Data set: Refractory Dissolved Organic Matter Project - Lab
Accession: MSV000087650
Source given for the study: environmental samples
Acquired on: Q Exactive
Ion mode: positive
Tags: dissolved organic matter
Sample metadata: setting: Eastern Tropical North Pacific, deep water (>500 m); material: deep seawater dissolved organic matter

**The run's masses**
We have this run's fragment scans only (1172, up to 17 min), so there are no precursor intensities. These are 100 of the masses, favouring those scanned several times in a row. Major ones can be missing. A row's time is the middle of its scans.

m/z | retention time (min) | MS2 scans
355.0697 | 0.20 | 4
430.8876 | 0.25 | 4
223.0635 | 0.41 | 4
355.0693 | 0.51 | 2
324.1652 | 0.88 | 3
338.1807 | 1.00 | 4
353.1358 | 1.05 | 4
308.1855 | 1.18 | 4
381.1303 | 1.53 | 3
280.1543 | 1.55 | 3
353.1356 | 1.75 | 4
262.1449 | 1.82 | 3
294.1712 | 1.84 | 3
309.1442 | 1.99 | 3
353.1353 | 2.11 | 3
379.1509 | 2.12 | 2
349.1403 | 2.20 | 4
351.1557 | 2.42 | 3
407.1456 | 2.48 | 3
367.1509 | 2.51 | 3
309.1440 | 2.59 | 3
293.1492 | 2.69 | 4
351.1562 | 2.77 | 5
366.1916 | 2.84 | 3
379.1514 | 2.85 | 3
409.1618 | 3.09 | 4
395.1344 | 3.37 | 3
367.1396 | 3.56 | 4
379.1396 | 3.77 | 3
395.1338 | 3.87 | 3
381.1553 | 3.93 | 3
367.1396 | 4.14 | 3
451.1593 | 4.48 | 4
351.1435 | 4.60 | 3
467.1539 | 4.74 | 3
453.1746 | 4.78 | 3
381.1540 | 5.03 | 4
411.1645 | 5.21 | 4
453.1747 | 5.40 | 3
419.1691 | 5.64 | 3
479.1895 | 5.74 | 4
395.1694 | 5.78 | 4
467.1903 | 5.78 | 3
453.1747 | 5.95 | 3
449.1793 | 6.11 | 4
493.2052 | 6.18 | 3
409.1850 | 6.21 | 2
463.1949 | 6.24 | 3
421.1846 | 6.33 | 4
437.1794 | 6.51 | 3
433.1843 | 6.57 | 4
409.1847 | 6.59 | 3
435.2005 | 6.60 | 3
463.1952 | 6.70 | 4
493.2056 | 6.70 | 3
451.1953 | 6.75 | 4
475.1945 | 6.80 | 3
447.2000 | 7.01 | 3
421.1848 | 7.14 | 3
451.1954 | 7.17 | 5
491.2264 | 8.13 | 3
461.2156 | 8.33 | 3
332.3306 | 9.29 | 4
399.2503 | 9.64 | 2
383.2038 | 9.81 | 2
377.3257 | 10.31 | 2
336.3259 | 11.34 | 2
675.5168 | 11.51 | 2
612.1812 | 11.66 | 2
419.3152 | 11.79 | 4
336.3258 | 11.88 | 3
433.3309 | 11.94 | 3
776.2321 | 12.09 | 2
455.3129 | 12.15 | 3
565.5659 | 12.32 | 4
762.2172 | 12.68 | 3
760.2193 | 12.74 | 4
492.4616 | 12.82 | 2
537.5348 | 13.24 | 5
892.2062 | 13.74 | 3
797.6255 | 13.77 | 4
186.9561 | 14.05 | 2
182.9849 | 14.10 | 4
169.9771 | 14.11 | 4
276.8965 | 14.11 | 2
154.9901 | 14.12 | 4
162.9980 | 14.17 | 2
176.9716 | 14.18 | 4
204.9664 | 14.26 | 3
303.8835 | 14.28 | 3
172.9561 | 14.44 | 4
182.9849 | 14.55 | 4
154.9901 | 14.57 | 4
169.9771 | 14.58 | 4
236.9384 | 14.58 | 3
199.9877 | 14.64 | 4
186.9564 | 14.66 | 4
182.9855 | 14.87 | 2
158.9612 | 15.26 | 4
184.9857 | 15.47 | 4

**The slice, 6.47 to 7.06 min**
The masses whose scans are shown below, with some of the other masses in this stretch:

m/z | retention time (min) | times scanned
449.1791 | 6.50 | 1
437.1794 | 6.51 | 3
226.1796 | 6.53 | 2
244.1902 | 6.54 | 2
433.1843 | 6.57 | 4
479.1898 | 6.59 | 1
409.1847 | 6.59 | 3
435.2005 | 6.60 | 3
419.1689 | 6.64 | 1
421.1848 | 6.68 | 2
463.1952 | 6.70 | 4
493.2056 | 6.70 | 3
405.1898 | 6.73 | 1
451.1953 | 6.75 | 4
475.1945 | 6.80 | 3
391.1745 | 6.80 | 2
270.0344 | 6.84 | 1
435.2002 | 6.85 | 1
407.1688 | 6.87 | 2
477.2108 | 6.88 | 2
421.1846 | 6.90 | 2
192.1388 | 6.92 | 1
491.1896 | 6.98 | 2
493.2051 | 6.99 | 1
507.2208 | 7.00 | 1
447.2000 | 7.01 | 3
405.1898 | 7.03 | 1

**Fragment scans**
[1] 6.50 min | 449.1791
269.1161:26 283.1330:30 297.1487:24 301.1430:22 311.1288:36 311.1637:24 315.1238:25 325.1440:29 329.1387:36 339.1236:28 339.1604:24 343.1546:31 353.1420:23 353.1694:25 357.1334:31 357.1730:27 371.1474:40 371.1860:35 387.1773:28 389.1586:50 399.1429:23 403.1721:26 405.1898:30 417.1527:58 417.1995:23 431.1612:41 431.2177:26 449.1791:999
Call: Ion formula C23H29O9+; adduct and structure open. This scan alone may not settle the call.
Structure candidates for C23H28O9 [M+H]+, most likely first:
  0.12 C=C(C)C1CC(OC(C)=O)C23OC2C(CC(C)(O)C=C2C=C(C=O)C(OC)(C1)O2)OC3=O
  0.88 other
Peaks:
  269.1161 C17H17O3+
  283.1330 C18H19O3+
  297.1487 C19H21O3+
  301.1430 C18H21O4+
  311.1637 C20H23O3+
  329.1387 C19H21O5+
  357.1334 C20H21O6+ (loss of C3H8O3)
  371.1474 C21H23O6+ (loss of C2H6O3)
  387.1773 C22H27O6+ (loss of CH2O3)
  389.1586 C21H25O7+ (loss of C2H4O2)
  399.1429 C22H23O7+
  403.1721 C22H27O7+ (loss of CH2O2)
  405.1898 C22H29O7+ (loss of CO2)
  417.1527 C22H25O8+ (loss of CH4O)
  449.1791 C23H29O9+ precursor

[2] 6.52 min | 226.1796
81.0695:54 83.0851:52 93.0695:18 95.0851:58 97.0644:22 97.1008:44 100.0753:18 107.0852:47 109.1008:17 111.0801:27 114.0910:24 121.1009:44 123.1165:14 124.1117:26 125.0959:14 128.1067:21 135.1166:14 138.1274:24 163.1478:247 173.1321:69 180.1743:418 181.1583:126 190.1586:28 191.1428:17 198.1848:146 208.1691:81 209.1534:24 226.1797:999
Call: Ion formula C13H24NO2+; adduct and structure open.
Peaks:
  81.0695 C6H9+
  83.0851 C6H11+
  93.0695 C7H9+
  95.0851 C7H11+
  97.0644 C6H9O+
  97.1008 C7H13+
  100.0753 C5H10NO+
  107.0852 C8H11+
  109.1008 C8H13+
  111.0801 C7H11O+
  114.0910 C6H12NO+
  121.1009 C9H13+
  124.1117 C8H14N+
  128.1067 C7H14NO+ (loss of C6H10O)
  138.1274 C9H16N+ (loss of C4H8O2)
  163.1478 C12H19+ (loss of CH5NO2)
  173.1321 C13H17+ (loss of 2 H2O + NH3)
  180.1743 C12H22N+ (loss of CH2O2)
  181.1583 C12H21O+ (loss of CH3NO)
  190.1586 C13H20N+ (loss of 2 H2O)
  191.1428 C13H19O+ (loss of H2O + NH3)
  198.1848 C12H24NO+ (loss of CO)
  208.1691 C13H22NO+ (loss of H2O)
  209.1534 C13H21O2+ (loss of NH3)
  226.1797 C13H24NO2+ precursor

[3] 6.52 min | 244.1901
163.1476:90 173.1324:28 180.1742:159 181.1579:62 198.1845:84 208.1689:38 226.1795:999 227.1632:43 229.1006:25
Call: Ion C13H26NO3+, likely [M+H]+ of C13H25NO3; structure open.
Structure candidates for C13H25NO3 [M+H]+, most likely first:
  0.08 13-amino-13-oxotridecanoic acid, NC(=O)CCCCCCCCCCCC(=O)O (in silico)
  0.05 N-Undecanoylglycine, CCCCCCCCCCC(=O)NCC(=O)O
  0.04 NCCCC(=O)CCCCCCCCC(=O)O (in silico)
  0.83 other
Peaks:
  163.1476 C12H19+
  180.1742 C12H22N+ (loss of CH2O2 + H2O)
  181.1579 C12H21O+ (loss of CH5NO2)
  198.1845 C12H24NO+ (loss of CH2O2)
  226.1795 C13H24NO2+ (loss of H2O)
  227.1632 C13H23O3+ (loss of NH3)

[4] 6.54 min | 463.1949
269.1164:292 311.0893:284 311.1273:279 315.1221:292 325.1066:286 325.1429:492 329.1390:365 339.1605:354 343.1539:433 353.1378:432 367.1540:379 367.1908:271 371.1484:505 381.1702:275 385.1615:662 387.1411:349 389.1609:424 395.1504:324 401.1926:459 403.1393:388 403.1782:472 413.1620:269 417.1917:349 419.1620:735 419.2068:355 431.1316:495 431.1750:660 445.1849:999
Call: Ion formula C24H31O9+; adduct and structure open.
Structure candidates for C24H30O9 [M+H]+, most likely first:
  0.29 COC(=O)C1CC(OC(C)=O)C(=O)C2C1(C)CCC1C(=O)OC(C(O)c3ccco3)CC12C
  0.16 COC(=O)C1CC(OC(C)=O)C(=O)C2C1(C)CCC1C(=O)OC(c3ccoc3CO)CC12C
  0.11 Retrocalamin, COC(=O)CC(O)C1(C)CC(=O)C(O)C2(C)C1CCC1(C)C(c3ccoc3)OC(=O)C3OC312
  0.04 COC(=O)C1CC(OC(C)=O)C(=O)C2C1(C)CCC1C(=O)OC(C3CC=CC(=O)O3)CC12C
  0.03 C=C(C)C1CC=C2C(=O)OC(CC(C)(O)C=C3C=C(C(=O)OC)C(OC)(C1)O3)C2OC(C)=O
  0.37 other
Peaks:
  269.1164 C17H17O3+
  311.1273 C19H19O4+
  315.1221 C18H19O5+
  325.1429 C20H21O4+
  343.1539 C20H23O5+
  353.1378 C21H21O5+
  367.1540 C22H23O5+
  371.1484 C21H23O6+ (loss of C3H8O3)
  387.1411 C21H23O7+ (loss of C3H8O2)
  419.2068 C23H31O7+ (loss of CO2)
  445.1849 C24H29O8+ (loss of H2O)

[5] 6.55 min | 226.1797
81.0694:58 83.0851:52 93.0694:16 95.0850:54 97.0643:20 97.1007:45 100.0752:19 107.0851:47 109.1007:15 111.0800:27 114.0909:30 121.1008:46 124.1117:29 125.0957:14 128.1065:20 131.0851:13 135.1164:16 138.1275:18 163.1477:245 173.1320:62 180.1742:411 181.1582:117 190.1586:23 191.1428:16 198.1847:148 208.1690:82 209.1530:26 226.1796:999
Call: Appears at about the same time as scan 3, and the two masses fit one molecule, C13H25NO3, as [M+H]+ there and [M+H-H2O]+ here. So this ion is probably C13H24NO2+.
Peaks:
  81.0694 C6H9+
  83.0851 C6H11+
  95.0850 C7H11+
  97.0643 C6H9O+
  97.1007 C7H13+
  100.0752 C5H10NO+
  107.0851 C8H11+
  111.0800 C7H11O+
  114.0909 C6H12NO+
  121.1008 C9H13+
  124.1117 C8H14N+
  128.1065 C7H14NO+ (loss of C6H10O)
  138.1275 C9H16N+ (loss of C4H8O2)
  163.1477 C12H19+ (loss of CH5NO2)
  173.1320 C13H17+ (loss of 2 H2O + NH3)
  180.1742 C12H22N+ (loss of CH2O2)
  181.1582 C12H21O+ (loss of CH3NO)
  190.1586 C13H20N+ (loss of 2 H2O)
  198.1847 C12H24NO+ (loss of CO)
  208.1690 C13H22NO+ (loss of H2O)
  209.1530 C13H21O2+ (loss of NH3)
  226.1796 C13H24NO2+ precursor

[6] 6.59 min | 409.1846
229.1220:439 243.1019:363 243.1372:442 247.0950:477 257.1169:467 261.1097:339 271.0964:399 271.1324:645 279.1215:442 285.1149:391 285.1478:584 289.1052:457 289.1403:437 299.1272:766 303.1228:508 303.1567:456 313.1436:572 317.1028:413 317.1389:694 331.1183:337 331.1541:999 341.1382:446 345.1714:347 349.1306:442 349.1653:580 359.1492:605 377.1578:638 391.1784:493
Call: Mass differences fit CH4O to 377.1578, C6H12O6 to 229.1220.

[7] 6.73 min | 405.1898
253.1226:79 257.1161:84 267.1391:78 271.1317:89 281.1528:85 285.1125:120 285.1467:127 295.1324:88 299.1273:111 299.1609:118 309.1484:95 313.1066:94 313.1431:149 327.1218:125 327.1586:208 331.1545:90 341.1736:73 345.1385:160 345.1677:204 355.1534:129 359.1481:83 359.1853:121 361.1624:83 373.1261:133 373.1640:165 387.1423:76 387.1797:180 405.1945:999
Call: Mass differences fit H2O to 387.1797, CH4O to 373.1640, C2H6O to 359.1481, C2H4O2 to 345.1677.

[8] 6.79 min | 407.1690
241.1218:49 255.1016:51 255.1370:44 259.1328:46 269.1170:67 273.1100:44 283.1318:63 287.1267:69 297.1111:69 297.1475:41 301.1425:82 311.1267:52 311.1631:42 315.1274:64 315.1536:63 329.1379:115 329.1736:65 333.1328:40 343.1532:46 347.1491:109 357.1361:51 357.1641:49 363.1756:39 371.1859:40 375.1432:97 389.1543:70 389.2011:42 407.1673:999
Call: Ion C21H27O8+, likely [M+H]+ of C21H26O8; structure open.
Peaks:
  241.1218 C16H17O2+
  255.1016 C16H15O3+
  255.1370 C17H19O2+
  259.1328 C16H19O3+
  269.1170 C17H17O3+
  283.1318 C18H19O3+
  287.1267 C17H19O4+
  297.1111 C18H17O4+
  297.1475 C19H21O3+
  301.1425 C18H21O4+
  311.1267 C19H19O4+
  311.1631 C20H23O3+ (loss of CH4O5)
  329.1379 C19H21O5+ (loss of C2H6O3)
  329.1736 C20H25O4+ (loss of CH2O4)
  333.1328 C18H21O6+ (loss of C3H6O2)
  343.1532 C20H23O5+ (loss of CH2O2 + H2O)
  347.1491 C19H23O6+ (loss of C2H4O2)
  375.1432 C20H23O7+ (loss of CH4O)
  407.1673 C21H27O8+ precursor

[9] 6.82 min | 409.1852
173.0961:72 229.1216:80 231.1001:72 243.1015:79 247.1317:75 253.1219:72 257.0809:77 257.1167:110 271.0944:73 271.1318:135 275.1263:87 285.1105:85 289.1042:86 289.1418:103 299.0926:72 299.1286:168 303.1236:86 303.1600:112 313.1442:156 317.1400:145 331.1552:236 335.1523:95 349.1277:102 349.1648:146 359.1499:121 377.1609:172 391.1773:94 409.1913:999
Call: Formula candidates: C22H25N4O4+ 0.13. Mass differences fit C2H4O2 to 349.1648, C6H10O5 to 247.1317, C6H12O6 to 229.1216.

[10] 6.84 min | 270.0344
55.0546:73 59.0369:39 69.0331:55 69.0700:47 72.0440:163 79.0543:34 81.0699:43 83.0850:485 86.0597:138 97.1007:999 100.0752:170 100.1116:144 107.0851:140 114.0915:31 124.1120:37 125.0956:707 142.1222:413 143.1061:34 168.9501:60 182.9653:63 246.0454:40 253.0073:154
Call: Formula candidates: C12H13ClNO2S+ 0.88. Top candidate: [M+H]+ of C12H12ClNO2S. Under C12H13ClNO2S+: assigned product ions: 253.0073 C12H10ClO2S+, 182.9653 C8H4ClOS+, 107.0851 C8H11+, 100.0752 C5H10NO+, 86.0597 C4H8NO+, 83.0850 C6H11+, 81.0699 C6H9+, 72.0440 C3H6NO+, 69.0700 C5H9+, 69.0331 C4H5O+, 55.0546 C4H7+. Mass differences fit NH3 to 253.0073.

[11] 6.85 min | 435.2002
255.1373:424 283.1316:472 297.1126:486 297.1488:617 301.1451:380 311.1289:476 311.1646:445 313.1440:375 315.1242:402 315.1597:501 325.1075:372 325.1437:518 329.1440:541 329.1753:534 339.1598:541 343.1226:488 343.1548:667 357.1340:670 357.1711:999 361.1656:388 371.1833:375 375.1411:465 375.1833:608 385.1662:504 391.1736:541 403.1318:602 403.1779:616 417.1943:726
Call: Ion formula C23H31O8+; adduct and structure open. This scan alone may not settle the call.

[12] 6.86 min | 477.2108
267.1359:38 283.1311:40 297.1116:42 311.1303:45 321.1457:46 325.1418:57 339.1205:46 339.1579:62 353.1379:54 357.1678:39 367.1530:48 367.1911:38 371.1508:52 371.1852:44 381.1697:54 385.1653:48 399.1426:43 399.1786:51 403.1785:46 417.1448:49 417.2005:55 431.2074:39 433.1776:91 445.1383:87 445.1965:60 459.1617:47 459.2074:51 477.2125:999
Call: Ion C25H33O9+, likely [M+H]+ of C25H32O9; structure open.

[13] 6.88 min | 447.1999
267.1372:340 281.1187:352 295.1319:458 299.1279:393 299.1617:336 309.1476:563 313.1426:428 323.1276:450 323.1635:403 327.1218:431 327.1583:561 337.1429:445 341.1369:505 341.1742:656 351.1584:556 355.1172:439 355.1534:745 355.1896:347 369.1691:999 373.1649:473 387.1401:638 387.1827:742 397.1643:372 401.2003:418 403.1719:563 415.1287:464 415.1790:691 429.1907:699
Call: Ion C24H31O8+, likely [M+H]+ of C24H30O8; structure open. This scan alone may not settle the call.
Structure candidates for C24H30O8 [M+H]+, most likely first:
  0.33 COC(=O)C1C(O)C2=CC(=O)CCC2(C)C23OC2CC2(C)C(CCC24CC(O)C(=O)O4)C13
  0.04 COC(=O)C1C(=O)C2CC(=O)CCC2(C)C23OC2CC2(C)C(CCC24CC(O)C(=O)O4)C13
  0.63 other
Peaks:
  267.1372 C18H19O2+
  295.1319 C19H19O3+
  299.1279 C18H19O4+
  309.1476 C20H21O3+
  313.1426 C19H21O4+
  323.1635 C21H23O3+
  327.1218 C19H19O5+
  327.1583 C20H23O4+
  337.1429 C21H21O4+
  341.1369 C20H21O5+
  341.1742 C21H25O4+
  351.1584 C22H23O4+
  355.1534 C21H23O5+ (loss of C3H8O3)
  355.1896 C22H27O4+ (loss of C2H4O4)
  369.1691 C22H25O5+ (loss of C2H6O3)
  373.1649 C21H25O6+ (loss of C3H6O2)
  397.1643 C23H25O6+
  429.1907 C24H29O7+ (loss of H2O)

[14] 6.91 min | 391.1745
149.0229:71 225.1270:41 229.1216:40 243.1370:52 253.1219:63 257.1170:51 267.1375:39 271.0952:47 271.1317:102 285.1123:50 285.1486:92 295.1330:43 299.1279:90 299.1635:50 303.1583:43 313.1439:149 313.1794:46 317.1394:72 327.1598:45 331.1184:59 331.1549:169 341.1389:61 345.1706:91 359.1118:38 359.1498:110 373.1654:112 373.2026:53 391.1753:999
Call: Ion C21H27O7+, likely [M+H]+ of C21H26O7; structure open.

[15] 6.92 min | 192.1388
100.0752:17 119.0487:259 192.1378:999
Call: Ion formula C12H18NO+; adduct and structure open. Likely class: Benzene and substituted derivatives.
Peaks:
  100.0752 C5H10NO+ (loss of C7H8)
  119.0487 C8H7O+ (loss of C4H11N)
  192.1378 C12H18NO+ precursor

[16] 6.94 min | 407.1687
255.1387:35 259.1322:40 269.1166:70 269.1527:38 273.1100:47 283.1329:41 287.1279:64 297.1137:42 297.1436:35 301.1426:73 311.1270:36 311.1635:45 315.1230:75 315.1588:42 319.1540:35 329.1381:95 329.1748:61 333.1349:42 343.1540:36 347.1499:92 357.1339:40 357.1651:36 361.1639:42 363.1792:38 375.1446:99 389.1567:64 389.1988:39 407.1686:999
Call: Ion C21H27O8+, likely [M+H]+ of C21H26O8; structure open.
Peaks:
  259.1322 C16H19O3+
  269.1166 C17H17O3+
  269.1527 C18H21O2+
  283.1329 C18H19O3+
  287.1279 C17H19O4+
  301.1426 C18H21O4+
  311.1270 C19H19O4+
  311.1635 C20H23O3+ (loss of CH4O5)
  315.1230 C18H19O5+ (loss of C3H8O3)
  315.1588 C19H23O4+ (loss of C2H4O4)
  319.1540 C18H23O5+ (loss of C3H4O3)
  329.1381 C19H21O5+ (loss of C2H6O3)
  329.1748 C20H25O4+ (loss of CH2O4)
  343.1540 C20H23O5+ (loss of CH2O2 + H2O)
  361.1639 C20H25O6+ (loss of CH2O2)
  363.1792 C20H27O6+ (loss of CO2)
  389.1567 C21H25O7+ (loss of H2O)
  407.1686 C21H27O8+ precursor

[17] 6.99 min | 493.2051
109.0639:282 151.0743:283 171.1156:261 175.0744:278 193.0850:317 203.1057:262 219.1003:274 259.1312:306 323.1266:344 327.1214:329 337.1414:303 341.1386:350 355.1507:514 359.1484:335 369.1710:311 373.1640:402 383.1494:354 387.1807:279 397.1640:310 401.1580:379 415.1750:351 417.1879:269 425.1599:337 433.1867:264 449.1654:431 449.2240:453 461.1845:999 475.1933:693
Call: Mass differences fit H2O to 475.1933. Small ions: 171.1156 C13H15+.

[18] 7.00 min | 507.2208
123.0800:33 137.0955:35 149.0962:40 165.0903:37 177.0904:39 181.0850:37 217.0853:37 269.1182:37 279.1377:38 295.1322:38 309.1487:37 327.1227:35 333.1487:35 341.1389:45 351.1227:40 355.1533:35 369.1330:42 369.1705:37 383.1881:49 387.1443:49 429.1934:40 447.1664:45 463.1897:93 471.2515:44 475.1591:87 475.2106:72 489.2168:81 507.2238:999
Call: Best ion formula, uncertain: C26H35O10+.

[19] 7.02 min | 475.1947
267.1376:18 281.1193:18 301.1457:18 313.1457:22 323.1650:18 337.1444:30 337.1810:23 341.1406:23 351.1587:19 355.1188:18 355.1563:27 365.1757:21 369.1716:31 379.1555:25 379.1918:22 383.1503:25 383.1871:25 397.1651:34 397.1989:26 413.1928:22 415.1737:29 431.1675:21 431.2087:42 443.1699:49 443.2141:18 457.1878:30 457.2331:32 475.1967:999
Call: Best ion formula, uncertain: C25H31O9+. This scan alone may not settle the call.

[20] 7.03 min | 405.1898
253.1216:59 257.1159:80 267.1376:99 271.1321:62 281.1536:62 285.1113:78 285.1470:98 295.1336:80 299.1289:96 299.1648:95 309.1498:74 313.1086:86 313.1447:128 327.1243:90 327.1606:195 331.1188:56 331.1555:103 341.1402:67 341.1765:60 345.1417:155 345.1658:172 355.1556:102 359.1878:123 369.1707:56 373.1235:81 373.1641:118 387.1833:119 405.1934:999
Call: Mass differences fit CH4O to 373.1641.

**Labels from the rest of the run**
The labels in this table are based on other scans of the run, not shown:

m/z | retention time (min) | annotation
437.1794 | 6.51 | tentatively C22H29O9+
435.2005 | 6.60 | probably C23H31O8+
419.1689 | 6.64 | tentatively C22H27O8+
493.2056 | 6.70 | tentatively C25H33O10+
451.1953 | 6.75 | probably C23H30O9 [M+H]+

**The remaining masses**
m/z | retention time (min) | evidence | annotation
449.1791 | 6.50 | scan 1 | probably C23H29O9+
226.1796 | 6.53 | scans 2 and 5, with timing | probably [M+H-H2O]+ of the molecule that gives 244.1902 (C13H25NO3)
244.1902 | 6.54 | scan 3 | probably C13H25NO3 [M+H]+
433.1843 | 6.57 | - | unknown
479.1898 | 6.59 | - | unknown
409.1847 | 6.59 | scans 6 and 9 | unknown
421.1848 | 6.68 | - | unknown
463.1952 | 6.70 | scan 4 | C24H31O9+
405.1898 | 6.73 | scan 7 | unknown
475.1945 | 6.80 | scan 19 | tentatively C25H31O9+
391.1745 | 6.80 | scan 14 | probably C21H26O7 [M+H]+
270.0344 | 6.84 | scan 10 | unknown
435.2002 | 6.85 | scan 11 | probably C23H31O8+
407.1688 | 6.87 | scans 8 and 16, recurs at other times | probably C21H26O8 [M+H]+ (perhaps background, or a peak's tail)
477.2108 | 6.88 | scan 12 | probably C25H32O9 [M+H]+
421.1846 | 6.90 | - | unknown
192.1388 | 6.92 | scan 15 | C12H18NO+
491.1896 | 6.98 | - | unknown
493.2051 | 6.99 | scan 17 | unknown
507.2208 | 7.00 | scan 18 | tentatively C26H35O10+
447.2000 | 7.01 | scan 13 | probably C24H30O8 [M+H]+
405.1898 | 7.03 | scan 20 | unknown

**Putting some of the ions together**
- At 6.54 min, 2 masses probably come from one molecule, C13H25NO3: 244.1902 [M+H]+ and 226.1796 [M+H-H2O]+.